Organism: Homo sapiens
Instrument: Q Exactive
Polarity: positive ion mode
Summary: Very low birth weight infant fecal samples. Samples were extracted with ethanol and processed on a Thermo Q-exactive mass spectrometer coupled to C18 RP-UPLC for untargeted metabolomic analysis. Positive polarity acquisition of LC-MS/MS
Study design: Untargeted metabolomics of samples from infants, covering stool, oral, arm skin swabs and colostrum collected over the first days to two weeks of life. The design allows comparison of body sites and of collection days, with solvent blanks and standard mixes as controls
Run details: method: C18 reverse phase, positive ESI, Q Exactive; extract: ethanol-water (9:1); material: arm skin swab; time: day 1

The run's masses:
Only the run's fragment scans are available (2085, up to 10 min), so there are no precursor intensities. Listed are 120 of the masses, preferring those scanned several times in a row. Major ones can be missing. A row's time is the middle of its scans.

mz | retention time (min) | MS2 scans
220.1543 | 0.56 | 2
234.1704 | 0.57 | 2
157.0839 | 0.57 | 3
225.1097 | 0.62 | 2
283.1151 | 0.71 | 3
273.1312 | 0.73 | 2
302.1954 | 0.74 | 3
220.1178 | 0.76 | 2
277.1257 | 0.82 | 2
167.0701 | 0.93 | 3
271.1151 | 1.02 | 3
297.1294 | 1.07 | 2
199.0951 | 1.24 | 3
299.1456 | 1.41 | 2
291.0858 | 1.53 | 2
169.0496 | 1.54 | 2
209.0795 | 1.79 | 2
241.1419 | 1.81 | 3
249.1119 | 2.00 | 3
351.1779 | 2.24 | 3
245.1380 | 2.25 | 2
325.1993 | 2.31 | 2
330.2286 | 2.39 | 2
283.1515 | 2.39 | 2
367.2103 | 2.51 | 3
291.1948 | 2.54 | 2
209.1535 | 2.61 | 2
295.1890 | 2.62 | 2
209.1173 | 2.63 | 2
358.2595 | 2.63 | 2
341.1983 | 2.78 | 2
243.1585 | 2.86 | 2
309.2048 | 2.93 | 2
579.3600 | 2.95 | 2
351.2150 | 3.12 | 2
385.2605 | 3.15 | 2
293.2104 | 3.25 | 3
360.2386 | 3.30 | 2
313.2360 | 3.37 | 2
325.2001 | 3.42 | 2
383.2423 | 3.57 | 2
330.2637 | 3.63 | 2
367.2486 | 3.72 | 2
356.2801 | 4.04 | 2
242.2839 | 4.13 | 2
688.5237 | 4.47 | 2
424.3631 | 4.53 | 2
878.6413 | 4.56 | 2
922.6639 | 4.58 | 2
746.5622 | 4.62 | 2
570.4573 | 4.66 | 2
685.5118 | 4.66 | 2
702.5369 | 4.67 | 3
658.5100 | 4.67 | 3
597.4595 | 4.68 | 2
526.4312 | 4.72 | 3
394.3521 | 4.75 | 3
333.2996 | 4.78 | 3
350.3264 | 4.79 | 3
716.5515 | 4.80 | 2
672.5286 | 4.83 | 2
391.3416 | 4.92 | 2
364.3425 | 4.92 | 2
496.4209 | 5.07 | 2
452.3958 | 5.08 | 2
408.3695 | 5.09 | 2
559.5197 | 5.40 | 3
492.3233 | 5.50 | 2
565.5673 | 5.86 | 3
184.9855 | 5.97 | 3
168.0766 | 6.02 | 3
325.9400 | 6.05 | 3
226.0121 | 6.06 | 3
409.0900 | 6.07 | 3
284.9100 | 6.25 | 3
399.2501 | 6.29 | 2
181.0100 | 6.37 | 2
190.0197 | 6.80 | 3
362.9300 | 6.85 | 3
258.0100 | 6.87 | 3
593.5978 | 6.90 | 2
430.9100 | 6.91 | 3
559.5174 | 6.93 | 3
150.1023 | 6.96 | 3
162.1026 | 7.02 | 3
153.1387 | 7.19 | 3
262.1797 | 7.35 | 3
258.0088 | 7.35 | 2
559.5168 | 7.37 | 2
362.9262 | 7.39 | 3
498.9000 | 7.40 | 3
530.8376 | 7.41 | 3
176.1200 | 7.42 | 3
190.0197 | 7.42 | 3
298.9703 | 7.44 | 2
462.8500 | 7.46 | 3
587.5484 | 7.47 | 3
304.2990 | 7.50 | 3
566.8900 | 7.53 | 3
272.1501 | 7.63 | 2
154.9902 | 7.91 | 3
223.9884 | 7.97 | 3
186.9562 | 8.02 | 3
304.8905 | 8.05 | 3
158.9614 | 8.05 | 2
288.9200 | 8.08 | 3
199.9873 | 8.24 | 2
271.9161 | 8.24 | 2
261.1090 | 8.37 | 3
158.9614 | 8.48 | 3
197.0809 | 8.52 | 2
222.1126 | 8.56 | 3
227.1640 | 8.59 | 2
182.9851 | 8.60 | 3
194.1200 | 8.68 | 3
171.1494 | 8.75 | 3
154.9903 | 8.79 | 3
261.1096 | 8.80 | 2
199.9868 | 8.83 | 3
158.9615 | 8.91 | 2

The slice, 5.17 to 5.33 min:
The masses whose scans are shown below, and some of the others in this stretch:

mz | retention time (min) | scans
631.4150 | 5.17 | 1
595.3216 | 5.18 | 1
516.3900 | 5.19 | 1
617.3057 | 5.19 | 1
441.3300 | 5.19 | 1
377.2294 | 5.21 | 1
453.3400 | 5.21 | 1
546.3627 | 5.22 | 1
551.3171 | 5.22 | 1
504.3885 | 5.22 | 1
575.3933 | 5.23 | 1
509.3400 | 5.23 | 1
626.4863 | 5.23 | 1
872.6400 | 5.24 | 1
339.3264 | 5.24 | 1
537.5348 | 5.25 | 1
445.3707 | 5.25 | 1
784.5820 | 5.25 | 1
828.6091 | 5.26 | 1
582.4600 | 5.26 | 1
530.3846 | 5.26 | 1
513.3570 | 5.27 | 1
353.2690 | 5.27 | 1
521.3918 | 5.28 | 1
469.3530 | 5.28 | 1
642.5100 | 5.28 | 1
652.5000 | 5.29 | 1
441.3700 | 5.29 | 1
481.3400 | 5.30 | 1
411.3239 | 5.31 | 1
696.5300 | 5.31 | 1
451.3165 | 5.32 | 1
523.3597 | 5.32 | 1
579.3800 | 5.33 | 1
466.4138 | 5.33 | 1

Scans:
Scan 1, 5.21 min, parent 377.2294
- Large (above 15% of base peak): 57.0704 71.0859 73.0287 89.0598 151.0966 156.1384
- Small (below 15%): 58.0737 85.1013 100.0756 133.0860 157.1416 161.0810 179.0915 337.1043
Best ion formula, uncertain: C22H33O5+. May be an in-source fragment.
Peak assignments:
57.0704 = C4H9+
71.0859 = C5H11+
73.0287 = C3H5O2+
85.1013 = C6H13+
151.0966 = C6H15O4+
179.0915 = C7H15O5+

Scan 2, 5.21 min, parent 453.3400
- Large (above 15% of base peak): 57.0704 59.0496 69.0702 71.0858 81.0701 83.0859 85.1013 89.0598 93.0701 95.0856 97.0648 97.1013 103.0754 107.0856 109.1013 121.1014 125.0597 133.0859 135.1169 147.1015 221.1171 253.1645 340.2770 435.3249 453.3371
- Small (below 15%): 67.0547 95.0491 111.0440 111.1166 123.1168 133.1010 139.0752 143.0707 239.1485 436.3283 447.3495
Tentative formulas, best first: C23H49O8+ 0.08. By mass alone: 143.0707 C7H11O3+, 135.1169 C10H15+, 133.1010 C10H13+, 123.1168 C9H15+, 111.1166 C8H15+, 109.1013 C8H13+, 107.0856 C8H11+, 97.1013 C7H13+, 95.0856 C7H11+, 93.0701 C7H9+, 89.0598 C4H9O2+, 85.1013 C6H13+, 83.0859 C6H11+, 81.0701 C6H9+, 71.0858 C5H11+, 69.0702 C5H9+, 67.0547 C5H7+, 59.0496 C3H7O+, 57.0704 C4H9+.

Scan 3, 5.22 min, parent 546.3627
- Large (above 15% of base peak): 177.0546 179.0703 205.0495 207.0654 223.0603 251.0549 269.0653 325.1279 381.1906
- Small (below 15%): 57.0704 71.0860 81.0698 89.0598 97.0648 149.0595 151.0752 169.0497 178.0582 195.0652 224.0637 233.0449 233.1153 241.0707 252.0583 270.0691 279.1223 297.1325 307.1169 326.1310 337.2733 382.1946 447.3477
C28H52NO9+; most likely C28H48O9 as [M+NH4]+. No structure assigned.
Peak assignments:
57.0704 = C4H9+
81.0698 = C6H9+
89.0598 = C4H9O2+
97.0648 = C6H9O+
151.0752 = C9H11O2+
169.0497 = C8H9O4+
177.0546 = C10H9O3+
179.0703 = C10H11O3+
195.0652 = C10H11O4+
205.0495 = C11H9O4+
207.0654 = C11H11O4+
223.0603 = C11H11O5+
233.0449 = C12H9O5+
241.0707 = C11H13O6+
251.0549 = C12H11O6+
269.0653 = C12H13O7+
279.1223 = C15H19O5+
297.1325 = C15H21O6+

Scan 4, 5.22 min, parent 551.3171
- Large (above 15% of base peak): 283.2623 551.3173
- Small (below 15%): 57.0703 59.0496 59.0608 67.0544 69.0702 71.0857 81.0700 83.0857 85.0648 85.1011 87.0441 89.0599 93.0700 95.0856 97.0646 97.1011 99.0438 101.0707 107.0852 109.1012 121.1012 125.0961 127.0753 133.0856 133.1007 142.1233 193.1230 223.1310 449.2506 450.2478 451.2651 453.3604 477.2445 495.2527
Comes out with scan 3, and the two masses fit one molecule, C28H48O9, as [M+NH4]+ there and [M+Na]+ here. That would make the ion C28H48NaO9+.
Peak assignments:
57.0703 = C4H9+
59.0496 = C3H7O+
67.0544 = C5H7+
69.0702 = C5H9+
71.0857 = C5H11+
81.0700 = C6H9+
83.0857 = C6H11+
85.0648 = C5H9O+
85.1011 = C6H13+
87.0441 = C4H7O2+
89.0599 = C4H9O2+
93.0700 = C7H9+
95.0856 = C7H11+
97.0646 = C6H9O+
97.1011 = C7H13+
99.0438 = C5H7O2+
107.0852 = C8H11+
109.1012 = C8H13+
127.0753 = C7H11O2+
133.0856 = C6H13O3+
133.1007 = C10H13+
193.1230 = C12H17O2+
223.1310 = C11H20NaO3+
283.2623 = C18H35O2+
451.2651 = C23H40NaO7+
477.2445 = C24H38NaO8+
551.3173 = precursor

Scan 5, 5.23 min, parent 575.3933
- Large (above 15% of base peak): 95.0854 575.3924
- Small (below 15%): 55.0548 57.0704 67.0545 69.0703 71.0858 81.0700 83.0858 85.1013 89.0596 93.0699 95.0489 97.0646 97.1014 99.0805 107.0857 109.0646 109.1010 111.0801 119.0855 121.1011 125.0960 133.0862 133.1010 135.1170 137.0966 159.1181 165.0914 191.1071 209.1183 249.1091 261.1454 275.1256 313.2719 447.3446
Tentative formulas, best first: C34H55O7+ 0.58. The first would be C34H54O7 as [M+H]+. If C34H55O7+: fragments: 447.3446 C28H47O4+, 313.2719 C19H37O3+, 209.1183 C12H17O3+, 191.1071 C12H15O2+, 165.0914 C10H13O2+, 137.0966 C9H13O+, 135.1170 C10H15+, 133.1010 C10H13+, 119.0855 C9H11+, 111.0801 C7H11O+, 109.1010 C8H13+, 109.0646 C7H9O+, 107.0857 C8H11+, 99.0805 C6H11O+, 97.1014 C7H13+, 97.0646 C6H9O+, 95.0854 C7H11+, 95.0489 C6H7O+, 93.0699 C7H9+, 85.1013 C6H13+, 83.0858 C6H11+, 81.0700 C6H9+, 71.0858 C5H11+, 69.0703 C5H9+, 67.0545 C5H7+, 57.0704 C4H9+, 55.0548 C4H7+.

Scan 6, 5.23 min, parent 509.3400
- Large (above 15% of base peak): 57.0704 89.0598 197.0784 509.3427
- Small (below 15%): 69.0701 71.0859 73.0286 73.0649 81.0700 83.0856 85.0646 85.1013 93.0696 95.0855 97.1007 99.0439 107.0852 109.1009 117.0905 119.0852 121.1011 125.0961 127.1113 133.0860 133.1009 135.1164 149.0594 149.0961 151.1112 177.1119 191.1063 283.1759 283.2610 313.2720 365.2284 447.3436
By mass alone: 135.1164 C10H15+, 133.1009 C10H13+, 119.0852 C9H11+, 109.1009 C8H13+, 107.0852 C8H11+, 97.1007 C7H13+, 95.0855 C7H11+, 93.0696 C7H9+, 89.0598 C4H9O2+, 85.1013 C6H13+, 83.0856 C6H11+, 81.0700 C6H9+, 73.0286 C3H5O2+, 71.0859 C5H11+, 69.0701 C5H9+, 57.0704 C4H9+.

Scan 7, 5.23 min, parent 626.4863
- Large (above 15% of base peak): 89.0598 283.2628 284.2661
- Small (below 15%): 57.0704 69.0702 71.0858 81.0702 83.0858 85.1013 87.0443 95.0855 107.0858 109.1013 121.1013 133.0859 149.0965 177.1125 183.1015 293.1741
[M+NH4]+ of C32H64O10; probably CCCCCCCCCCCCCCCC(=O)OCCOCCOCCOCCOCCOCCOCCOCCO or a near isomer.
Peak assignments:
57.0704 = C4H9+
71.0858 = C5H11+
81.0702 = C6H9+
89.0598 = C4H9O2+
95.0855 = C7H11+
109.1013 = C8H13+
133.0859 = C6H13O3+
149.0965 = C10H13O+
283.2628 = C18H35O2+
293.1741 = C17H25O4+

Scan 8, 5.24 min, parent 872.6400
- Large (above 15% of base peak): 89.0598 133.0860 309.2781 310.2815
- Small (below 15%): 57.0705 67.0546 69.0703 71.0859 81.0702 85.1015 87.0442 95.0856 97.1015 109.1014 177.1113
By mass alone: 95.0856 C7H11+, 89.0598 C4H9O2+, 81.0702 C6H9+.

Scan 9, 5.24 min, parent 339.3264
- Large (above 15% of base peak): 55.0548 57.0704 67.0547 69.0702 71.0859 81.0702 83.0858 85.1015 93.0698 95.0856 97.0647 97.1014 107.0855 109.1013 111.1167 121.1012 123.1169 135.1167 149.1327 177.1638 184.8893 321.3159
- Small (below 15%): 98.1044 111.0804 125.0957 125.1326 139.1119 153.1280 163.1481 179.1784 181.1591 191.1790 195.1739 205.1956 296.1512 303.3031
C22H43O2+; most likely C22H44O3 as [M+H-H2O]+. No structure assigned.
Peak assignments:
55.0548 = C4H7+
57.0704 = C4H9+
67.0547 = C5H7+
69.0702 = C5H9+
71.0859 = C5H11+
81.0702 = C6H9+
83.0858 = C6H11+
85.1015 = C6H13+
93.0698 = C7H9+
95.0856 = C7H11+
97.0647 = C6H9O+
97.1014 = C7H13+
107.0855 = C8H11+
109.1013 = C8H13+
111.0804 = C7H11O+
111.1167 = C8H15+
123.1169 = C9H15+
125.1326 = C9H17+
135.1167 = C10H15+
139.1119 = C9H15O+
149.1327 = C11H17+
153.1280 = C10H17O+
163.1481 = C12H19+
177.1638 = C13H21+
179.1784 = C13H23+
181.1591 = C12H21O+
195.1739 = C13H23O+
303.3031 = C22H39+
321.3159 = C22H41O+

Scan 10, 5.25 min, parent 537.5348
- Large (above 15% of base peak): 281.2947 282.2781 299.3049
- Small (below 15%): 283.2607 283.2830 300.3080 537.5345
Tentatively N-[2-(hexadecanoylamino)ethyl]hexadecanamide, CCCCCCCCCCCCCCCC(=O)NCCNC(=O)CCCCCCCCCCCCCCC or a related isomer (C34H68N2O2, [M+H]+). Class: Fatty Acyls.
Peak assignments:
281.2947 = C18H37N2+
282.2781 = C18H36NO+
299.3049 = C18H39N2O+
537.5345 = precursor

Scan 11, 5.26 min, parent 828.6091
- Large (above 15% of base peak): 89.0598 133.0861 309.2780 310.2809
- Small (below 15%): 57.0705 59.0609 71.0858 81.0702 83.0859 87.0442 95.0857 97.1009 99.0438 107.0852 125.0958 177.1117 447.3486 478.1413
Tentatively CCCCCCCCC=CCCCCCCCC(=O)OCCOCCOCCOCCOCCOCCOCCOCCOCCOCCOCCOCCO or a related isomer (C42H82O14, [M+NH4]+).
Peak assignments:
57.0705 = C4H9+
81.0702 = C6H9+
83.0859 = C6H11+
87.0442 = C4H7O2+
89.0598 = C4H9O2+
95.0857 = C7H11+
133.0861 = C6H13O3+
177.1117 = C8H17O4+
309.2780 = C20H37O2+

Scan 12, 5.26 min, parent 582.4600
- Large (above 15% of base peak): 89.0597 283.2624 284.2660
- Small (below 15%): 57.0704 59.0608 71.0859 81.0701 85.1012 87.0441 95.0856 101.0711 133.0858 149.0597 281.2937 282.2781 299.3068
Tentatively CCCCCCCCCCCCCCCC(=O)OCCOCCOCCOCCOCCOCCOCCO or a related isomer (C30H60O9, [M+NH4]+).
Peak assignments:
57.0704 = C4H9+
71.0859 = C5H11+
81.0701 = C6H9+
87.0441 = C4H7O2+
89.0597 = C4H9O2+
95.0856 = C7H11+
133.0858 = C6H13O3+
282.2781 = C18H36NO+
283.2624 = C18H35O2+

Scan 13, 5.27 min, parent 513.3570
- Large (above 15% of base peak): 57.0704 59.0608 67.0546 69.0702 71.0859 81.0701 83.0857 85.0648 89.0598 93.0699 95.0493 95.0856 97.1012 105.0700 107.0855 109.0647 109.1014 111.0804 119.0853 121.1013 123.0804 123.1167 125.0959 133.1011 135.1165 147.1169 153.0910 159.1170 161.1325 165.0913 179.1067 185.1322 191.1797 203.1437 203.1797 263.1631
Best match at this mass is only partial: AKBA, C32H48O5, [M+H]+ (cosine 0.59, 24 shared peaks). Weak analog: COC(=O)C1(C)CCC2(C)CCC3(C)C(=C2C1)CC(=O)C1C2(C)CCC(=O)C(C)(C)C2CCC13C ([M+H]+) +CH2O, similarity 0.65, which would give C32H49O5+. By mass alone: 161.1325 C12H17+, 159.1170 C12H15+, 147.1169 C11H15+, 135.1165 C10H15+, 133.1011 C10H13+, 123.1167 C9H15+, 119.0853 C9H11+, 109.1014 C8H13+, 107.0855 C8H11+, 105.0700 C8H9+, 97.1012 C7H13+, 95.0856 C7H11+, 93.0699 C7H9+, 89.0598 C4H9O2+, 83.0857 C6H11+, 81.0701 C6H9+, 71.0859 C5H11+, 69.0702 C5H9+, 67.0546 C5H7+, 59.0608 C2H7N2+, 57.0704 C4H9+.

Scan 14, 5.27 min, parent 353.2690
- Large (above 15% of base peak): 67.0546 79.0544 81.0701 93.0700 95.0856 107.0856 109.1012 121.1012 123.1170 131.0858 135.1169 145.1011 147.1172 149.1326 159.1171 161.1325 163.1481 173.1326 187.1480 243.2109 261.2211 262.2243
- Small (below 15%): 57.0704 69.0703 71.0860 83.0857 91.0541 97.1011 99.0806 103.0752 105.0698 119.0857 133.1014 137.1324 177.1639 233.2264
Tentatively the lipid MG 18:3 (C21H36O4, [M+H]+).
Peak assignments:
57.0704 = C4H9+
67.0546 = C5H7+
69.0703 = C5H9+
71.0860 = C5H11+
79.0544 = C6H7+
81.0701 = C6H9+
83.0857 = C6H11+
91.0541 = C7H7+
93.0700 = C7H9+
95.0856 = C7H11+
97.1011 = C7H13+
99.0806 = C6H11O+
103.0752 = C5H11O2+
105.0698 = C8H9+
107.0856 = C8H11+
109.1012 = C8H13+
119.0857 = C9H11+
123.1170 = C9H15+
131.0858 = C10H11+
133.1014 = C10H13+
135.1169 = C10H15+
137.1324 = C10H17+
145.1011 = C11H13+
147.1172 = C11H15+
149.1326 = C11H17+
159.1171 = C12H15+
161.1325 = C12H17+
163.1481 = C12H19+
173.1326 = C13H17+
177.1639 = C13H21+
187.1480 = C14H19+
233.2264 = C17H29+
243.2109 = C18H27+
261.2211 = C18H29O+

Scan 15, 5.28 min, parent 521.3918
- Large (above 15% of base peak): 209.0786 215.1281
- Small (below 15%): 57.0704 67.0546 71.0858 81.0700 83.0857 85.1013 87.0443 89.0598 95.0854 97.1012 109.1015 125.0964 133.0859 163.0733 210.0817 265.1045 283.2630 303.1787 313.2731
By mass alone: 97.1012 C7H13+, 95.0854 C7H11+, 89.0598 C4H9O2+, 87.0443 C4H7O2+, 85.1013 C6H13+, 83.0857 C6H11+, 71.0858 C5H11+, 67.0546 C5H7+, 57.0704 C4H9+.

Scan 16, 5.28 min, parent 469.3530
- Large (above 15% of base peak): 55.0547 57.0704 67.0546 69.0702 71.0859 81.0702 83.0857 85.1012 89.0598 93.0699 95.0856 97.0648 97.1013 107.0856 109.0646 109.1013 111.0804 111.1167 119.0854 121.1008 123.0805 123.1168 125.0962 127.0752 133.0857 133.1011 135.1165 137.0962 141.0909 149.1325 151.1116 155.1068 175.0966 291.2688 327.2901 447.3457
Best ion formula, uncertain: C27H49O6+. A better scan would help confirm this.
Peak assignments:
55.0547 = C4H7+
57.0704 = C4H9+
67.0546 = C5H7+
69.0702 = C5H9+
71.0859 = C5H11+
81.0702 = C6H9+
83.0857 = C6H11+
85.1012 = C6H13+
93.0699 = C7H9+
95.0856 = C7H11+
97.0648 = C6H9O+
97.1013 = C7H13+
107.0856 = C8H11+
109.0646 = C7H9O+
109.1013 = C8H13+
111.0804 = C7H11O+
111.1167 = C8H15+
119.0854 = C9H11+
123.1168 = C9H15+
127.0752 = C7H11O2+
133.1011 = C10H13+
135.1165 = C10H15+
137.0962 = C9H13O+
141.0909 = C8H13O2+
149.1325 = C11H17+
151.1116 = C10H15O+
155.1068 = C9H15O2+
175.0966 = C8H15O4+
291.2688 = C20H35O+
327.2901 = C20H39O3+

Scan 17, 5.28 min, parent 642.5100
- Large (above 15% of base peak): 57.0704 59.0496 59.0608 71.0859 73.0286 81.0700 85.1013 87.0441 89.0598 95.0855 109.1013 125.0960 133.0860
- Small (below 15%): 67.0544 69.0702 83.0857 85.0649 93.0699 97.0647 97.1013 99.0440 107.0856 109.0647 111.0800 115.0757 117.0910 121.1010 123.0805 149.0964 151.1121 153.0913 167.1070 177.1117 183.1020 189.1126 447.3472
By mass alone: 151.1121 C10H15O+, 115.0757 C6H11O2+, 109.1013 C8H13+, 107.0856 C8H11+, 97.1013 C7H13+, 95.0855 C7H11+, 93.0699 C7H9+, 89.0598 C4H9O2+, 87.0441 C4H7O2+, 85.1013 C6H13+, 83.0857 C6H11+, 81.0700 C6H9+, 73.0286 C3H5O2+, 71.0859 C5H11+, 69.0702 C5H9+, 67.0544 C5H7+, 59.0608 C2H7N2+, 59.0496 C3H7O+, 57.0704 C4H9+.

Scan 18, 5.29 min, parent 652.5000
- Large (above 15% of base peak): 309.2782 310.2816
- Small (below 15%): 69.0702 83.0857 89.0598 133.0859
Tentatively CCCCCCCCC=CCCCCCCCC(=O)OCCOCCOCCOCCOCCOCCOCCOCCO or a related isomer (C34H66O10, [M+NH4]+). Class: Fatty Acyls.
Peak assignments:
309.2782 = C20H37O2+

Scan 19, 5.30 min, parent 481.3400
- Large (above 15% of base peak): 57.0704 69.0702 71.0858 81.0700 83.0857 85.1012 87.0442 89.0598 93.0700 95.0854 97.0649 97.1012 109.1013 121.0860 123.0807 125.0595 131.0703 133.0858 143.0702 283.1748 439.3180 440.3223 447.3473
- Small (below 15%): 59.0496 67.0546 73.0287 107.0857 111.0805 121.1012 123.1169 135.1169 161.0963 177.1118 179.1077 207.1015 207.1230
By mass alone: 135.1169 C10H15+, 123.1169 C9H15+, 109.1013 C8H13+, 107.0857 C8H11+, 97.1012 C7H13+, 95.0854 C7H11+, 93.0700 C7H9+, 89.0598 C4H9O2+, 87.0442 C4H7O2+, 85.1012 C6H13+, 83.0857 C6H11+, 81.0700 C6H9+, 73.0287 C3H5O2+, 71.0858 C5H11+, 69.0702 C5H9+, 67.0546 C5H7+, 59.0496 C3H7O+, 57.0704 C4H9+.

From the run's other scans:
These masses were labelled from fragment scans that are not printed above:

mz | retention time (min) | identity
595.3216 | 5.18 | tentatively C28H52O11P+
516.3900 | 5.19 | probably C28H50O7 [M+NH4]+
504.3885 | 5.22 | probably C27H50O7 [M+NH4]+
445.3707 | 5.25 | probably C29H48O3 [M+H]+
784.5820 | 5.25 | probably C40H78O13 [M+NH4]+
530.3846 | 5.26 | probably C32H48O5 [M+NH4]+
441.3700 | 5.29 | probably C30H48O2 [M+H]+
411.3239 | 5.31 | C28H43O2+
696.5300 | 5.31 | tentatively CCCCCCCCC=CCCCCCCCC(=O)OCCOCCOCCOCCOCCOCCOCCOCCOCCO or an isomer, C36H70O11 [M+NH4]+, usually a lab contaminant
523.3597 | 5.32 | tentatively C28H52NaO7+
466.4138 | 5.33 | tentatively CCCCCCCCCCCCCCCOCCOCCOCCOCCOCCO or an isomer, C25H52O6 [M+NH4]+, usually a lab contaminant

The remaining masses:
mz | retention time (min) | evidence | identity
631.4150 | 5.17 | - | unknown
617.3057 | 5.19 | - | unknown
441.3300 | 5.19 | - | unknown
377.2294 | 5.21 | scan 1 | tentatively C22H33O5+
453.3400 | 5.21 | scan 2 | unknown
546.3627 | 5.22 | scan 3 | probably C28H48O9 [M+NH4]+
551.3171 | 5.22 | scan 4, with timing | probably [M+Na]+ of the molecule that gives 546.3627 (C28H48O9)
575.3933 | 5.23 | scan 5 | unknown
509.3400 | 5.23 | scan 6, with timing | probably [M+Na]+ of the molecule that gives 504.3885 (C27H50O7)
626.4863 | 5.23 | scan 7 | likely CCCCCCCCCCCCCCCC(=O)OCCOCCOCCOCCOCCOCCOCCOCCO or an isomer, C32H64O10 [M+NH4]+, usually a lab contaminant
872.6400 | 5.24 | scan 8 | unknown
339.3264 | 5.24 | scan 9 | probably C22H44O3 [M+H-H2O]+
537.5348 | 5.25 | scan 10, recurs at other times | tentatively N-[2-(hexadecanoylamino)ethyl]hexadecanamide or an isomer, C34H68N2O2 [M+H]+, usually a lab contaminant (perhaps background, or a peak's tail)
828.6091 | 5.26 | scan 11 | tentatively CCCCCCCCC=CCCCCCCCC(=O)OCCOCCOCCOCCOCCOCCOCCOCCOCCOCCOCCOCCO or an isomer, C42H82O14 [M+NH4]+, usually a lab contaminant
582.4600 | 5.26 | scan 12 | tentatively CCCCCCCCCCCCCCCC(=O)OCCOCCOCCOCCOCCOCCOCCO or an isomer, C30H60O9 [M+NH4]+, usually a lab contaminant
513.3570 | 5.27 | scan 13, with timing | probably [M+H]+ of the molecule that gives 530.3846 (C32H48O5)
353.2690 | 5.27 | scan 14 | tentatively MG 18:3, C21H36O4 [M+H]+
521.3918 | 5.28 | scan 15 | unknown
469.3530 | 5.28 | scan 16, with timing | probably [M+H-H2O]+ of the molecule that gives 504.3885 (C27H50O7)
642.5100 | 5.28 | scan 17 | unknown
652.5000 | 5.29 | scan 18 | tentatively CCCCCCCCC=CCCCCCCCC(=O)OCCOCCOCCOCCOCCOCCOCCOCCO or an isomer, C34H66O10 [M+NH4]+, usually a lab contaminant
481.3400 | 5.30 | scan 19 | unknown
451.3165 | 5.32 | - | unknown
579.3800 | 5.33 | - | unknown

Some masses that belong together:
- At 5.22 min, 2 masses probably come from one molecule, C28H48O9: 546.3627 [M+NH4]+ and 551.3171 [M+Na]+.
- At 5.22 min, 3 masses probably come from one molecule, C27H50O7: 504.3885 [M+NH4]+, 509.3400 [M+Na]+ and 469.3530 [M+H-H2O]+.
- At 5.26 min, 2 masses probably come from one molecule, C32H48O5: 530.3846 [M+NH4]+ and 513.3570 [M+H]+.